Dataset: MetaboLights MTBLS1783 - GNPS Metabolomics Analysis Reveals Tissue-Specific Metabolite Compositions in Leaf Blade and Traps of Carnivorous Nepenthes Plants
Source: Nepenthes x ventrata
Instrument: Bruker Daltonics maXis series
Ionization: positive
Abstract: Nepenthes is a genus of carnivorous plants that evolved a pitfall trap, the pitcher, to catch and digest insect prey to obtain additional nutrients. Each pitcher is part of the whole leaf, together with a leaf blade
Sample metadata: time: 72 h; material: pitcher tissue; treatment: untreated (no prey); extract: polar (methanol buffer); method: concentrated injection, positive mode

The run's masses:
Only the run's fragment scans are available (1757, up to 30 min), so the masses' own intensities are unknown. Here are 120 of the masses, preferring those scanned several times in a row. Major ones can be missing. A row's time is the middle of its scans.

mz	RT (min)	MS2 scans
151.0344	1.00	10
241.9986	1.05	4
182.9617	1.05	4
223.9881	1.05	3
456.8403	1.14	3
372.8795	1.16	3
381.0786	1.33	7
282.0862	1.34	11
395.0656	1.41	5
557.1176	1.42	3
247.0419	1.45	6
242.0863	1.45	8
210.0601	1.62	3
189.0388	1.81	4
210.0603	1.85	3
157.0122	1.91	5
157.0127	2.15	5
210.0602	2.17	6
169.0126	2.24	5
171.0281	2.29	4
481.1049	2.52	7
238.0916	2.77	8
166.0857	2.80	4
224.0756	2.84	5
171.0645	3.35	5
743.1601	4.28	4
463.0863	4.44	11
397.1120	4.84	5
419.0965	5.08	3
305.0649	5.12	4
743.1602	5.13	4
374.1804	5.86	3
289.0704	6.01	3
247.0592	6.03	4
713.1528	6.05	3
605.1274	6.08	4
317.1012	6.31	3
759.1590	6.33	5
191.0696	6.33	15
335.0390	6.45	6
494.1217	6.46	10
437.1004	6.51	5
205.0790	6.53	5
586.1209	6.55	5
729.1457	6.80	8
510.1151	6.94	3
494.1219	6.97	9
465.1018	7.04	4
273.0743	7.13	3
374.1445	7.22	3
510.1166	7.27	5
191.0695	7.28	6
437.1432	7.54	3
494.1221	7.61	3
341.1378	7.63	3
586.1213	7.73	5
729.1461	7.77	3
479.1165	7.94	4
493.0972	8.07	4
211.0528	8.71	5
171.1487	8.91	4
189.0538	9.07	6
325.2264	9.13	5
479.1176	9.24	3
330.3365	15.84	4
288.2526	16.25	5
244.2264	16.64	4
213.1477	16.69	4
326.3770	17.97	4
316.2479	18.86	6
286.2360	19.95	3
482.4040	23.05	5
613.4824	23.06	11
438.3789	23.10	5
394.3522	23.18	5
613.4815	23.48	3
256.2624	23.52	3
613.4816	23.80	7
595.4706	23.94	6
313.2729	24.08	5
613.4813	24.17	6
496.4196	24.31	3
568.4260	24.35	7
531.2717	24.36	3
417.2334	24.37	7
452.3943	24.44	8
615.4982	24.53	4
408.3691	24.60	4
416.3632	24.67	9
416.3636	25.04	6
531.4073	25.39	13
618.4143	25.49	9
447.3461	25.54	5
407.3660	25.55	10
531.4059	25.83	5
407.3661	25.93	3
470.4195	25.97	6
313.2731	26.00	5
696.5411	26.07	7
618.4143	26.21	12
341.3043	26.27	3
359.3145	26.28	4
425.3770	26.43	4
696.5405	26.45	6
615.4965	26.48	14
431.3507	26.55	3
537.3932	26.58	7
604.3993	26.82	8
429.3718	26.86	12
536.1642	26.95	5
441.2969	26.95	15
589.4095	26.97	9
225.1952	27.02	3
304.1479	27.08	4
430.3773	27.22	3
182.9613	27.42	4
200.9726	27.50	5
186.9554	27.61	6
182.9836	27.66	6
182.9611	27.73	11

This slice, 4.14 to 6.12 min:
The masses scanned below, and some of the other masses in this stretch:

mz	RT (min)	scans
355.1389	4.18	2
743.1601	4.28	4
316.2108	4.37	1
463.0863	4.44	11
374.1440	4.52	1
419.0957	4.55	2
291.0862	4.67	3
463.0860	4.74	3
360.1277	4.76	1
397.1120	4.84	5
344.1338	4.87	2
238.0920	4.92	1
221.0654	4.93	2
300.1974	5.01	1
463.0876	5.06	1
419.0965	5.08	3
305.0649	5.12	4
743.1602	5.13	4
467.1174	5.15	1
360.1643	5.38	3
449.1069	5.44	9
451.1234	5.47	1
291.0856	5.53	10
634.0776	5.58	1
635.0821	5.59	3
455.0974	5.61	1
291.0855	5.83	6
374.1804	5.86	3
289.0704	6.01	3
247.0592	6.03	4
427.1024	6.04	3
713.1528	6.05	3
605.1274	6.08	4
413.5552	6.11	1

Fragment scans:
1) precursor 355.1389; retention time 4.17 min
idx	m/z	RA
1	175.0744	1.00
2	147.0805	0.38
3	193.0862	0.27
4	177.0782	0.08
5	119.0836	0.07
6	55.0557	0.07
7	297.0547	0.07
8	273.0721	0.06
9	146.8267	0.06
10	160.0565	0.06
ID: Precursor loses C6H10O5 to 193.0862. Candidate ion formulas, none certain: C18H19N4O4+ 0.32. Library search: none.

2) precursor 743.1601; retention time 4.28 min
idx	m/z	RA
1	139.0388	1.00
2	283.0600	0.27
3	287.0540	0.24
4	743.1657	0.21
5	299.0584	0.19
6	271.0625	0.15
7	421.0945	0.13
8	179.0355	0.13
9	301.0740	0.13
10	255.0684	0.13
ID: Tentative composition C35H35O16S+. This scan alone may not settle the call. Estimated probability 0.76.
Peaks:
- 139.0388 C7H7O3+
- 255.0684 C12H15O4S+
- 271.0625 C12H15O5S+
- 283.0600 C16H11O5+
- 287.0540 C15H11O6+
- 299.0584 C13H15O6S+
- 301.0740 C13H17O6S+
- 421.0945 C20H21O8S+
- 743.1657 precursor

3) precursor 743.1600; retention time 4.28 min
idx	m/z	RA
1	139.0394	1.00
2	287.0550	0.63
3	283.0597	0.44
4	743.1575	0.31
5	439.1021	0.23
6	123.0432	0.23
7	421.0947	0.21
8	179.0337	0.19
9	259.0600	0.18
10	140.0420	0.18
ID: Tentative composition C35H35O16S+. This scan alone may not settle the call. Estimated probability 0.76.
Peaks:
- 123.0432 C7H7O2+
- 139.0394 C7H7O3+
- 179.0337 C9H7O4+
- 259.0600 C14H11O5+
- 283.0597 C16H11O5+
- 287.0550 C15H11O6+
- 421.0947 C20H21O8S+
- 439.1021 C23H19O9+
- 743.1575 precursor

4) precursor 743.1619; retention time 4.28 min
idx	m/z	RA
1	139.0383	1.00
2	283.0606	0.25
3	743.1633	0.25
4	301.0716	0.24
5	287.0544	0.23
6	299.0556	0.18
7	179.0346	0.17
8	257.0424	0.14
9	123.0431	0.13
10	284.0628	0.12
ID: Tentative composition C35H35O16S+. This scan alone may not settle the call. Estimated probability 0.78.
Peaks:
- 123.0431 C7H7O2+
- 139.0383 C7H7O3+
- 179.0346 C9H7O4+
- 283.0606 C16H11O5+
- 287.0544 C15H11O6+
- 299.0556 C16H11O6+
- 301.0716 C16H13O6+
- 743.1633 precursor

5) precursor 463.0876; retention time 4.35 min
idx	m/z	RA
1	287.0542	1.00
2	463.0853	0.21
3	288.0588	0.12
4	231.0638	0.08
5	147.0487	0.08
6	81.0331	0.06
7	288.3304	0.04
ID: C21H19O12+; most likely C21H18O12 as [M+H]+. No structure assigned. Estimated probability 0.71. Likely class: Flavonoids. This scan alone may not settle the call.
Possible structures (probability):
- Scutellarein-7-glucuronide, O=C(O)C1OC(Oc2cc3oc(-c4ccc(O)cc4)cc(=O)c3c(O)c2O)C(O)C(O)C1O as [M+H]+ 28%
- O=C(O)C1OC(Oc2cc3c(O)cc(O)cc3[o+]c2-c2ccc(O)c(O)c2)C(O)C(O)C1O as [M]+ 8%
- O=C(O)C1OC(Oc2cc(O)c3cc(O)c(-c4ccc(O)c(O)c4)[o+]c3c2)C(O)C(O)C1O as [M]+ 4%
- Luteolin 7-glucuronide, O=C(O)C1OC(Oc2cc(O)c3c(=O)cc(-c4ccc(O)c(O)c4)oc3c2)C(O)C(O)C1O as [M+H]+ 3%
- not listed 57%
Peaks:
- 81.0331 C5H5O+
- 287.0542 C15H11O6+ (C6H8O6 lost)
- 463.0853 precursor

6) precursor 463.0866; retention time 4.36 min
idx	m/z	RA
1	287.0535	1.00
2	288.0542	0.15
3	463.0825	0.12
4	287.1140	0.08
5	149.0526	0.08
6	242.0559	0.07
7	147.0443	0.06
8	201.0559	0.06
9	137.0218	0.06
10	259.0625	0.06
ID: The ion is C21H19O12+. This scan alone may not settle the call.

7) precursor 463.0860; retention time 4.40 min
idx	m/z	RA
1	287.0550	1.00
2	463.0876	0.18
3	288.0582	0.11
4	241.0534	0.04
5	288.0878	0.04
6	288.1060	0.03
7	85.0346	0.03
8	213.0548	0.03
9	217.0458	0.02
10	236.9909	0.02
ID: Tentatively Scutellarein-7-glucuronide, O=C(O)C1OC(Oc2cc3oc(-c4ccc(O)cc4)cc(=O)c3c(O)c2O)C(O)C(O)C1O or a related isomer (C21H18O12, [M+H]+). This scan alone may not settle the call. Estimated probability 0.55.
Possible structures (probability):
- Scutellarein-7-glucuronide, O=C(O)C1OC(Oc2cc3oc(-c4ccc(O)cc4)cc(=O)c3c(O)c2O)C(O)C(O)C1O as [M+H]+ 26%
- O=C(O)C1OC(Oc2cc3c(O)cc(O)cc3[o+]c2-c2ccc(O)c(O)c2)C(O)C(O)C1O as [M]+ 12%
- O=C(O)C1OC(Oc2cc(O)c3cc(O)c(-c4ccc(O)c(O)c4)[o+]c3c2)C(O)C(O)C1O as [M]+ 7%
- O=C(O)C1OC(Oc2cc(-c3[o+]c4cc(O)cc(O)c4cc3O)ccc2O)C(O)C(O)C1O as [M]+ 5%
- Luteolin 3'-o-glucuronide, O=C(O)C1OC(Oc2cc(-c3cc(=O)c4c(O)cc(O)cc4o3)ccc2O)C(O)C(O)C1O as [M+H]+ 3%
- not listed 47%
Peaks:
- 287.0550 C15H11O6+ (C6H8O6 lost)
- 463.0876 precursor

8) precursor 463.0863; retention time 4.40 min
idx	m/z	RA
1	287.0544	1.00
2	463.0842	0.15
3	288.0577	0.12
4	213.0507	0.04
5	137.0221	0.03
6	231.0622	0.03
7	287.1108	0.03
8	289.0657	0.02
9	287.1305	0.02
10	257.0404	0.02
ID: Tentatively Scutellarein-7-glucuronide, O=C(O)C1OC(Oc2cc3oc(-c4ccc(O)cc4)cc(=O)c3c(O)c2O)C(O)C(O)C1O or a related isomer (C21H18O12, [M+H]+). Estimated probability 0.55. Likely class: Flavonoids. This scan alone may not settle the call.
Possible structures (probability):
- Scutellarein-7-glucuronide, O=C(O)C1OC(Oc2cc3oc(-c4ccc(O)cc4)cc(=O)c3c(O)c2O)C(O)C(O)C1O as [M+H]+ 26%
- O=C(O)C1OC(Oc2cc3c(O)cc(O)cc3[o+]c2-c2ccc(O)c(O)c2)C(O)C(O)C1O as [M]+ 12%
- O=C(O)C1OC(Oc2cc(O)c3cc(O)c(-c4ccc(O)c(O)c4)[o+]c3c2)C(O)C(O)C1O as [M]+ 7%
- O=C(O)C1OC(Oc2cc(-c3[o+]c4cc(O)cc(O)c4cc3O)ccc2O)C(O)C(O)C1O as [M]+ 5%
- Luteolin 3'-o-glucuronide, O=C(O)C1OC(Oc2cc(-c3cc(=O)c4c(O)cc(O)cc4o3)ccc2O)C(O)C(O)C1O as [M+H]+ 3%
- not listed 47%
Peaks:
- 287.0544 C15H11O6+ (C6H8O6 lost)
- 463.0842 precursor

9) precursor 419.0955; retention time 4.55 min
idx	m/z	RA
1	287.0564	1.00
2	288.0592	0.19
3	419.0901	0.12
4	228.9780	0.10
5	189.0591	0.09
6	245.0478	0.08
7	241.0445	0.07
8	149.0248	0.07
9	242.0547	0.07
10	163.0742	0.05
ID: The ion is C20H19O10+.

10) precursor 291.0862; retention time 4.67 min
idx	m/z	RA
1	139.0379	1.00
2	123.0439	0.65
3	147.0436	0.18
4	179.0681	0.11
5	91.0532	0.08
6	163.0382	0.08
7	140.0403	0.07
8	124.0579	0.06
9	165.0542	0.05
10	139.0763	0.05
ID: The ion is C15H15O6+. This scan alone may not settle the call.

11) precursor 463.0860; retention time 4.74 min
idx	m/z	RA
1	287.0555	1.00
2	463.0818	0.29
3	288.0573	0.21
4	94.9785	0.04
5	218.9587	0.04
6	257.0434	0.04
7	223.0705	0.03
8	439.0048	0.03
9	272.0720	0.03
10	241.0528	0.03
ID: C21H19O12+; most likely C21H18O12 as [M+H]+. No structure assigned. Estimated probability 0.80. Likely class: Flavonoids. This scan alone may not settle the call.
Possible structures for C21H18O12 [M+H]+ (probability):
- Scutellarein-7-glucuronide, O=C(O)C1OC(Oc2cc3oc(-c4ccc(O)cc4)cc(=O)c3c(O)c2O)C(O)C(O)C1O 12%
- Luteolin 3'-o-glucuronide, O=C(O)C1OC(Oc2cc(-c3cc(=O)c4c(O)cc(O)cc4o3)ccc2O)C(O)C(O)C1O 4%
- not listed 84%
Peaks:
- 287.0555 C15H11O6+ (C6H8O6 lost)
- 463.0818 precursor

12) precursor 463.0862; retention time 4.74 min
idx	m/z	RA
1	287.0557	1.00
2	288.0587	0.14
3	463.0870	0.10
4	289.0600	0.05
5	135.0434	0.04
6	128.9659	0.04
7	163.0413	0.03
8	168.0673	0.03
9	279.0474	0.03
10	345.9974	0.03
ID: C21H19O12+; most likely C21H18O12 as [M+H]+. No structure assigned. This scan alone may not settle the call. Estimated probability 0.80.
Possible structures for C21H18O12 [M+H]+ (probability):
- Scutellarein-7-glucuronide, O=C(O)C1OC(Oc2cc3oc(-c4ccc(O)cc4)cc(=O)c3c(O)c2O)C(O)C(O)C1O 12%
- Luteolin 3'-o-glucuronide, O=C(O)C1OC(Oc2cc(-c3cc(=O)c4c(O)cc(O)cc4o3)ccc2O)C(O)C(O)C1O 4%
- not listed 84%
Peaks:
- 135.0434 C8H7O2+
- 287.0557 C15H11O6+ (C6H8O6 lost)
- 463.0870 precursor

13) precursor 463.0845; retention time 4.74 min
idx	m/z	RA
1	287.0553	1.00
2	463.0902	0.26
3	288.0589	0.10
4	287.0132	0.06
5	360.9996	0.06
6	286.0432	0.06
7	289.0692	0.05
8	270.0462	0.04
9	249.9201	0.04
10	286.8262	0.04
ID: The ion is C21H19O12+. Estimated probability 0.91. Likely class: Flavonoids. This scan alone may not settle the call.
Possible structures (probability):
- O=C(O)C1OC(Oc2cc(O)c3cc(O)c(-c4ccc(O)c(O)c4)[o+]c3c2)C(O)C(O)C1O as [M]+ 17%
- O=C(O)C1OC(Oc2cc3c(O)cc(O)cc3[o+]c2-c2ccc(O)c(O)c2)C(O)C(O)C1O as [M]+ 15%
- Scutellarein-7-glucuronide, O=C(O)C1OC(Oc2cc3oc(-c4ccc(O)cc4)cc(=O)c3c(O)c2O)C(O)C(O)C1O as [M+H]+ 4%
- not listed 64%
Peaks:
- 287.0553 C15H11O6+ (C6H8O6 lost)
- 463.0902 precursor

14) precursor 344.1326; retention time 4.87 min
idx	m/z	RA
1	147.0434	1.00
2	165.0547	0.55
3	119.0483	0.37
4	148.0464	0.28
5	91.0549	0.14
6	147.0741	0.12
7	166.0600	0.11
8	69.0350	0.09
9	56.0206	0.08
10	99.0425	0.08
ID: C15H22NO8+; most likely C15H18O8 as [M+NH4]+. No structure assigned. This scan alone may not settle the call. Estimated probability 0.92.
Possible structures for C15H18O8 [M+NH4]+ (probability):
- Coumaroyl Hexoside, O=C(C=Cc1ccc(O)cc1)OC1OC(CO)C(O)C(O)C1O 4%
- O=C(O)C=Cc1ccccc1OC1OC(CO)C(O)C(O)C1O 4%
- O=C(C=Cc1ccccc1O)OC1OC(CO)C(O)C(O)C1O 4%
- not listed 88%
Peaks:
- 91.0549 C7H7+
- 119.0483 C8H7O+
- 147.0434 C9H7O2+ (C6H15NO6 lost)
- 165.0547 C9H9O3+ (C6H13NO5 lost)

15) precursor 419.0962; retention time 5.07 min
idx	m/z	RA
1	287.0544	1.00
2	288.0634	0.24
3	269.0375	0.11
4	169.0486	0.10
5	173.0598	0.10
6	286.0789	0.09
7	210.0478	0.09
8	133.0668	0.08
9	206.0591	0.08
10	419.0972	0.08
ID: The ion is C20H19O10+. Estimated probability 0.99. Likely class: Flavonoids.
Peaks:
- 173.0598 C11H9O2+
- 287.0544 C15H11O6+ (C5H8O4 lost)
- 288.0634 C15H12O6+•
- 419.0972 precursor

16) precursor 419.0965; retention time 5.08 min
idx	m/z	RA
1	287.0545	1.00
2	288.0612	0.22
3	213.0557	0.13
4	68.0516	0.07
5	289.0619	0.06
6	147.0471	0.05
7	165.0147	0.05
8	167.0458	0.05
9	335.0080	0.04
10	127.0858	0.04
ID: The ion is C20H19O10+. This scan alone may not settle the call. Estimated probability 0.97.
Peaks:
- 287.0545 C15H11O6+ (C5H8O4 lost)

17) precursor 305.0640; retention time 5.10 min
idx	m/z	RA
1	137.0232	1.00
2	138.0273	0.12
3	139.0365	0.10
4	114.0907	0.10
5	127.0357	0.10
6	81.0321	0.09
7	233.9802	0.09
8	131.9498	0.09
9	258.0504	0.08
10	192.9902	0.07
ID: C15H13O7+; most likely C15H12O7 as [M+H]+. No structure assigned. Estimated probability 0.86.
Peaks:
- 137.0232 C7H5O3+ (C8H8O4 lost)

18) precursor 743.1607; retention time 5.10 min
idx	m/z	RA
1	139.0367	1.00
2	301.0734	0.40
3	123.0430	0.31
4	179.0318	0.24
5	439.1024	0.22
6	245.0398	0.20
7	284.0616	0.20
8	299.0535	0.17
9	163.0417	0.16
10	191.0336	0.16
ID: Tentative composition C35H35O16S+. This scan alone may not settle the call.

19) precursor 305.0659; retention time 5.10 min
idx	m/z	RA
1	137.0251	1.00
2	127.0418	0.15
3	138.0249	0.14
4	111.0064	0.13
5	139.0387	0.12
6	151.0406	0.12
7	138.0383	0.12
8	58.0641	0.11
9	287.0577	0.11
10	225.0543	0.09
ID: The ion is C15H13O7+. This scan alone may not settle the call. Much of the strong signal is not assigned to this ion.

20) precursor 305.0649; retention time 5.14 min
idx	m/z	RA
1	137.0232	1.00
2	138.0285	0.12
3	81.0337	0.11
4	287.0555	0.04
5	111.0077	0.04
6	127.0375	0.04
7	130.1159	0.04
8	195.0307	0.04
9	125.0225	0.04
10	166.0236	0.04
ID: C15H13O7+; most likely C15H12O7 as [M+H]+. No structure assigned. This scan alone may not settle the call. Estimated probability 0.74.
Peaks:
- 81.0337 C5H5O+
- 111.0077 C5H3O3+ (C10H10O4 lost)
- 137.0232 C7H5O3+ (C8H8O4 lost)
- 287.0555 C15H11O6+ (H2O lost)

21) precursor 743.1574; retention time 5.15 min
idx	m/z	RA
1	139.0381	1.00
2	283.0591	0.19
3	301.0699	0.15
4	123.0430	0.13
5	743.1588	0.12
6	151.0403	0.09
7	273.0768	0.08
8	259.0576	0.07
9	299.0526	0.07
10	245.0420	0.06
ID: Tentative composition C36H32NaO16+. This scan alone may not settle the call. Estimated probability 0.76.
Peaks:
- 139.0381 C7H7O3+
- 245.0420 C11H10NaO5+
- 259.0576 C12H12NaO5+
- 273.0768 C15H13O5+
- 283.0591 C16H11O5+
- 299.0526 C14H12NaO6+
- 301.0699 C16H13O6+
- 743.1588 precursor

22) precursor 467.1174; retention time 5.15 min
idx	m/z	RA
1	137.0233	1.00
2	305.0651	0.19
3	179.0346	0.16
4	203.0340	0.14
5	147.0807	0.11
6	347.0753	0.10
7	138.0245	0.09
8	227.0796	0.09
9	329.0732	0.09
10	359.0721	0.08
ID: C21H23O12+; most likely C21H22O12 as [M+H]+. No structure assigned. Estimated probability 0.90.
Peaks:
- 137.0233 C7H5O3+
- 147.0807 C10H11O+
- 179.0346 C9H7O4+
- 203.0340 C11H7O4+
- 305.0651 C15H13O7+ (C6H10O5 lost)
- 347.0753 C17H15O8+ (C4H8O4 lost)

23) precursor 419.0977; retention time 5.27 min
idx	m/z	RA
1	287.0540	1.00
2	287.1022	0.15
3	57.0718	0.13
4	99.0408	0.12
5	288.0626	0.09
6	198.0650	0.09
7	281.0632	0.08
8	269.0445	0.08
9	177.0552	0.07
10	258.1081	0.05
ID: Tentative composition C20H19O10+. This scan alone may not settle the call. Estimated probability 0.86.
Peaks:
- 177.0552 C10H9O3+
- 269.0445 C15H9O5+ (C5H10O5 lost)
- 287.0540 C15H11O6+ (C5H8O4 lost)

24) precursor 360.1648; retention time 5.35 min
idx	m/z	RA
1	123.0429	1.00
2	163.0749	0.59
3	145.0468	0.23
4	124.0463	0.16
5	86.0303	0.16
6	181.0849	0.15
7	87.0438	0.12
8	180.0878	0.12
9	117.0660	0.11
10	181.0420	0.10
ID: Low-mass fragments fit 117.0660 C4H9N2O2+, 87.0438 C4H7O2+. Formula: undetermined. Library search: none.

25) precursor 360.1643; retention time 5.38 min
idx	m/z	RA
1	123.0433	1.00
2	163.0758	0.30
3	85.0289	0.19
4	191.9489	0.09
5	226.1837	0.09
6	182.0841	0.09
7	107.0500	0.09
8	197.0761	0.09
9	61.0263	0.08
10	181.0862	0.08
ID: Low-mass fragments fit 85.0289 C4H5O2+. Formula: undetermined. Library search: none.

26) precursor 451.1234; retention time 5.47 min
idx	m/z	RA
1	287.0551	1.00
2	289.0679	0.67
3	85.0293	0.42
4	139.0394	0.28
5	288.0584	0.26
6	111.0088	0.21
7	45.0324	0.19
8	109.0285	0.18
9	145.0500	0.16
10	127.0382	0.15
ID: Low-mass fragments fit 139.0394 C7H7O3+, 109.0285 C6H5O2+. Formula: undetermined. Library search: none.

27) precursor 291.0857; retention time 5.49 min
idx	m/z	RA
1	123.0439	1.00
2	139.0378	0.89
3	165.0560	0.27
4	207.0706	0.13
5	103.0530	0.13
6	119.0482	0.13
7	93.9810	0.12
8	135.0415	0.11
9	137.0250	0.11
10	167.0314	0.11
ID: [M+H]+ of C15H14O6; best candidate, uncertain: epicatechin, Oc1cc(O)c2c(c1)OC(c1ccc(O)c(O)c1)C(O)C2.

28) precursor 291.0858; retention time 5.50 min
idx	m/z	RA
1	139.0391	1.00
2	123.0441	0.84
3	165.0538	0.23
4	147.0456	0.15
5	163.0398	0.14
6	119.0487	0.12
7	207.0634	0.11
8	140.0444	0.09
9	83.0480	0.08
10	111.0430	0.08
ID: [M+H]+ of C15H14O6; best candidate, uncertain: epicatechin, Oc1cc(O)c2c(c1)OC(c1ccc(O)c(O)c1)C(O)C2. This scan alone may not settle the call. Estimated probability 0.54.
Possible structures for C15H14O6 [M+H]+ (probability):
- epicatechin, Oc1cc(O)c2c(c1)OC(c1ccc(O)c(O)c1)C(O)C2 54%
- not listed 46%
Peaks:
- 119.0487 C8H7O+ (C7H8O5 lost)
- 123.0441 C7H7O2+ (C8H8O4 lost)
- 139.0391 C7H7O3+ (C8H8O3 lost)
- 163.0398 C9H7O3+ (C6H8O3 lost)
- 165.0538 C9H9O3+ (C6H6O3 lost)

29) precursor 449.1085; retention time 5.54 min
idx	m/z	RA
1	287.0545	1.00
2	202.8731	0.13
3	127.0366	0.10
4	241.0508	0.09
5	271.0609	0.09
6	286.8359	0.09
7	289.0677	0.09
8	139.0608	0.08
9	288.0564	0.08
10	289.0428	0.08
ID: Tentative composition C21H21O11+. This scan alone may not settle the call. Estimated probability 0.79.
Peaks:
- 139.0608 C4H11O5+
- 271.0609 C15H11O5+ (C6H10O6 lost)
- 287.0545 C15H11O6+ (C6H10O5 lost)

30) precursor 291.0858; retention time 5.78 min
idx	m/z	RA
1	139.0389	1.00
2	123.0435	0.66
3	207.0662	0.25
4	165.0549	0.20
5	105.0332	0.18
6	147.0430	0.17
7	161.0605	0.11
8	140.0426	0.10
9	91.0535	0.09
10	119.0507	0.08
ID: Likely epicatechin, Oc1cc(O)c2c(c1)OC(c1ccc(O)c(O)c1)C(O)C2 (C15H14O6, [M+H]+). Estimated probability 0.80.
Possible structures for C15H14O6 [M+H]+ (probability):
- epicatechin, Oc1cc(O)c2c(c1)OC(c1ccc(O)c(O)c1)C(O)C2 80%
- not listed 20%
Peaks:
- 91.0535 C7H7+ benzyl/tropylium
- 105.0332 C7H5O+ (C8H10O5 lost)
- 123.0435 C7H7O2+ (C8H8O4 lost)
- 139.0389 C7H7O3+ (C8H8O3 lost)
- 161.0605 C10H9O2+ (C5H6O4 lost)
- 165.0549 C9H9O3+ (C6H6O3 lost)
- 207.0662 C11H11O4+ (C4H4O2 lost)

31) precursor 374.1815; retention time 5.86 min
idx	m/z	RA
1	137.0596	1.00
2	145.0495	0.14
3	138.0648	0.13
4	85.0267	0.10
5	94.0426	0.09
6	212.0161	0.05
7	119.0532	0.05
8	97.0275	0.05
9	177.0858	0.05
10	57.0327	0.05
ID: Tentative composition C17H28NO8+. This scan alone may not settle the call. Estimated probability 0.68.
Peaks:
- 57.0327 C3H5O+
- 97.0275 C5H5O2+
- 137.0596 C8H9O2+
- 145.0495 C6H9O4+

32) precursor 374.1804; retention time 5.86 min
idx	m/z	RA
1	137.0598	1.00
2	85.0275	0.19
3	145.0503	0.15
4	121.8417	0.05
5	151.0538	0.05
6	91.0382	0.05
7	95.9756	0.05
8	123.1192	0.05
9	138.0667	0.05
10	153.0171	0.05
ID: Tentatively Zingerone I(2)-glucopyranoside, COc1cc(CCC(C)=O)ccc1OC1OC(CO)C(O)C(O)C1O or a related isomer (C17H24O8, [M+NH4]+). This scan alone may not settle the call. Estimated probability 0.62.
Peaks:
- 85.0275 C4H5O2+
- 91.0382 C3H7O3+
- 137.0598 C8H9O2+
- 145.0503 C6H9O4+
- 151.0538 C12H7+

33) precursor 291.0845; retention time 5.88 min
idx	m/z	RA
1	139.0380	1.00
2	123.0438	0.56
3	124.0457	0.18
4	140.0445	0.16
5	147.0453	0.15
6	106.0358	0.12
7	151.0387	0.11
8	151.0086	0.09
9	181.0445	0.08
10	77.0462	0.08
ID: Tentative composition C15H15O6+. Estimated probability 0.86.
Possible structures for C15H14O6 [M+H]+ (probability):
- epicatechin, Oc1cc(O)c2c(c1)OC(c1ccc(O)c(O)c1)C(O)C2 26%
- 3`,4,4`,5,7-Pentahydroxyflavan, Oc1cc(O)c2c(c1)OC(c1ccc(O)c(O)c1)CC2O 3%
- not listed 71%
Peaks:
- 123.0438 C7H7O2+ (C8H8O4 lost)
- 139.0380 C7H7O3+ (C8H8O3 lost)
- 151.0387 C8H7O3+ (C7H8O3 lost)

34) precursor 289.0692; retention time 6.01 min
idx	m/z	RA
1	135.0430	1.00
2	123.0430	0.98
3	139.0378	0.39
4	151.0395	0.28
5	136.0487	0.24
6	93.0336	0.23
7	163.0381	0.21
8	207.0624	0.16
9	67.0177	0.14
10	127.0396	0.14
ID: The ion is C15H13O6+. This scan alone may not settle the call.

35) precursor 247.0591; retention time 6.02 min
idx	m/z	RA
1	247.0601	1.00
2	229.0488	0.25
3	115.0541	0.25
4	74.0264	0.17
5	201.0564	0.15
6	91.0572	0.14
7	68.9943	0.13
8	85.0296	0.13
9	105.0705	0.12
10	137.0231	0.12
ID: C13H11O5+; most likely C13H10O5 as [M+H]+. No structure assigned.

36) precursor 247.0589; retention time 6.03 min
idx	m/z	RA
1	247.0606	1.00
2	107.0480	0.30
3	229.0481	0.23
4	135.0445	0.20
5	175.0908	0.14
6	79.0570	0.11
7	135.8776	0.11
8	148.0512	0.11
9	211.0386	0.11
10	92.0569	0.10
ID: Tentative composition C13H11O5+.

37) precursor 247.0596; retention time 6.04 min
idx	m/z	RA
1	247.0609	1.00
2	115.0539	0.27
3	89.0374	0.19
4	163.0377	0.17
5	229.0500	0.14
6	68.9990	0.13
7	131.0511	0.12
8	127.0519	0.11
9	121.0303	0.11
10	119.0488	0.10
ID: [M+H]+ of C13H10O5; best candidate, uncertain: hispidin, O=c1cc(O)cc(C=Cc2ccc(O)c(O)c2)o1.

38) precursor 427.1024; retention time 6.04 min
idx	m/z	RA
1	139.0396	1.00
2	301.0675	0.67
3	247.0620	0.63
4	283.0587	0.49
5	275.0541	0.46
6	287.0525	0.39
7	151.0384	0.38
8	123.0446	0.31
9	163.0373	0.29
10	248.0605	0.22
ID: The ion is C22H19O9+. This scan alone may not settle the call.

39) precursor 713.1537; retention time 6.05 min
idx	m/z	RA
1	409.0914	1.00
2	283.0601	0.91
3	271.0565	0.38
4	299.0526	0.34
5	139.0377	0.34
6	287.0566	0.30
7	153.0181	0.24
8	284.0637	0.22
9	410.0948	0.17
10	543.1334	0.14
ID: Tentative composition C34H33O15S+. This scan alone may not settle the call. Estimated probability 0.78.
Peaks:
- 153.0181 C7H5O4+
- 283.0601 C16H11O5+
- 299.0526 C20H11OS+
- 409.0914 C22H17O8+

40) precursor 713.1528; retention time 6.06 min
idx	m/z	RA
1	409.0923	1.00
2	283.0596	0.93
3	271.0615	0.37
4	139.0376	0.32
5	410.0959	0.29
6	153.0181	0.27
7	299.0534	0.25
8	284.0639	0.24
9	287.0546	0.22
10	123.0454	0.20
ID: Tentative composition C34H33O15S+. This scan alone may not settle the call. Estimated probability 0.77.
Peaks:
- 153.0181 C7H5O4+
- 283.0596 C16H11O5+
- 287.0546 C15H11O6+
- 299.0534 C20H11OS+
- 409.0923 C22H17O8+

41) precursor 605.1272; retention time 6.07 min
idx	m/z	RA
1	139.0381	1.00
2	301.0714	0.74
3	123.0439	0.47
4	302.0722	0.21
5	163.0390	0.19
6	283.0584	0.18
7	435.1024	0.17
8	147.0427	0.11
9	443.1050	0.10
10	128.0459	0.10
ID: C31H25O13+; most likely C31H24O13 as [M+H]+. No structure assigned. This scan alone may not settle the call. Estimated probability 0.75.
Peaks:
- 123.0439 C7H7O2+
- 139.0381 C7H7O3+
- 163.0390 C9H7O3+
- 301.0714 C16H13O6+

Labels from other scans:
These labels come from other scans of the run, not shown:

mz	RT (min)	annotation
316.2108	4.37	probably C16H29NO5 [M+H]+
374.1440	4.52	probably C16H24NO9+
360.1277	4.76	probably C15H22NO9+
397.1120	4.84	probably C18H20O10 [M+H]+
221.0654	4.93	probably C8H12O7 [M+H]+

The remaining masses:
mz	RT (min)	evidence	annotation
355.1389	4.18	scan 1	not assigned
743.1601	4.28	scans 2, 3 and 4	tentatively C35H35O16S+
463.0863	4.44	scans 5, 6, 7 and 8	tentatively Scutellarein-7-glucuronide or an isomer, C21H18O12 [M+H]+
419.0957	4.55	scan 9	probably C20H19O10+
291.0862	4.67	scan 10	probably C15H15O6+
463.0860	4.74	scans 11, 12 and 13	probably C21H18O12 [M+H]+
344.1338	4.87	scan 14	probably C15H18O8 [M+NH4]+
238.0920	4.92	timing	probably [M+NH4]+ of the molecule that gives 221.0654 (C8H12O7)
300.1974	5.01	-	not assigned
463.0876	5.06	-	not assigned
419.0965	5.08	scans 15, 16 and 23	C20H19O10+
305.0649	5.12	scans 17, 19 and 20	probably C15H12O7 [M+H]+
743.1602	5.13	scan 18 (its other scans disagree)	tentatively C35H35O16S+
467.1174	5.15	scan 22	probably C21H22O12 [M+H]+
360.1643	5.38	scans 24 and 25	not assigned
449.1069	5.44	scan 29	tentatively C21H21O11+
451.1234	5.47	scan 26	not assigned
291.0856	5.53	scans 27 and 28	tentatively epicatechin, C15H14O6 [M+H]+
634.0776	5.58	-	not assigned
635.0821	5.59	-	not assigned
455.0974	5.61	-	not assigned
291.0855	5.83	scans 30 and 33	likely epicatechin, C15H14O6 [M+H]+
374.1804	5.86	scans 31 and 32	tentatively Zingerone I(2)-glucopyranoside or an isomer, C17H24O8 [M+NH4]+
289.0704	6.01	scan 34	probably C15H13O6+
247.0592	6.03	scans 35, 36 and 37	tentatively hispidin, C13H10O5 [M+H]+
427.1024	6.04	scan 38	probably C22H19O9+
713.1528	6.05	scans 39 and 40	tentatively C34H33O15S+
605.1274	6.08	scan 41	probably C31H24O13 [M+H]+
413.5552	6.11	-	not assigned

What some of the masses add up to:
- At 4.93 min, 2 masses probably come from one molecule, C8H12O7: 221.0654 [M+H]+ and 238.0920 [M+NH4]+.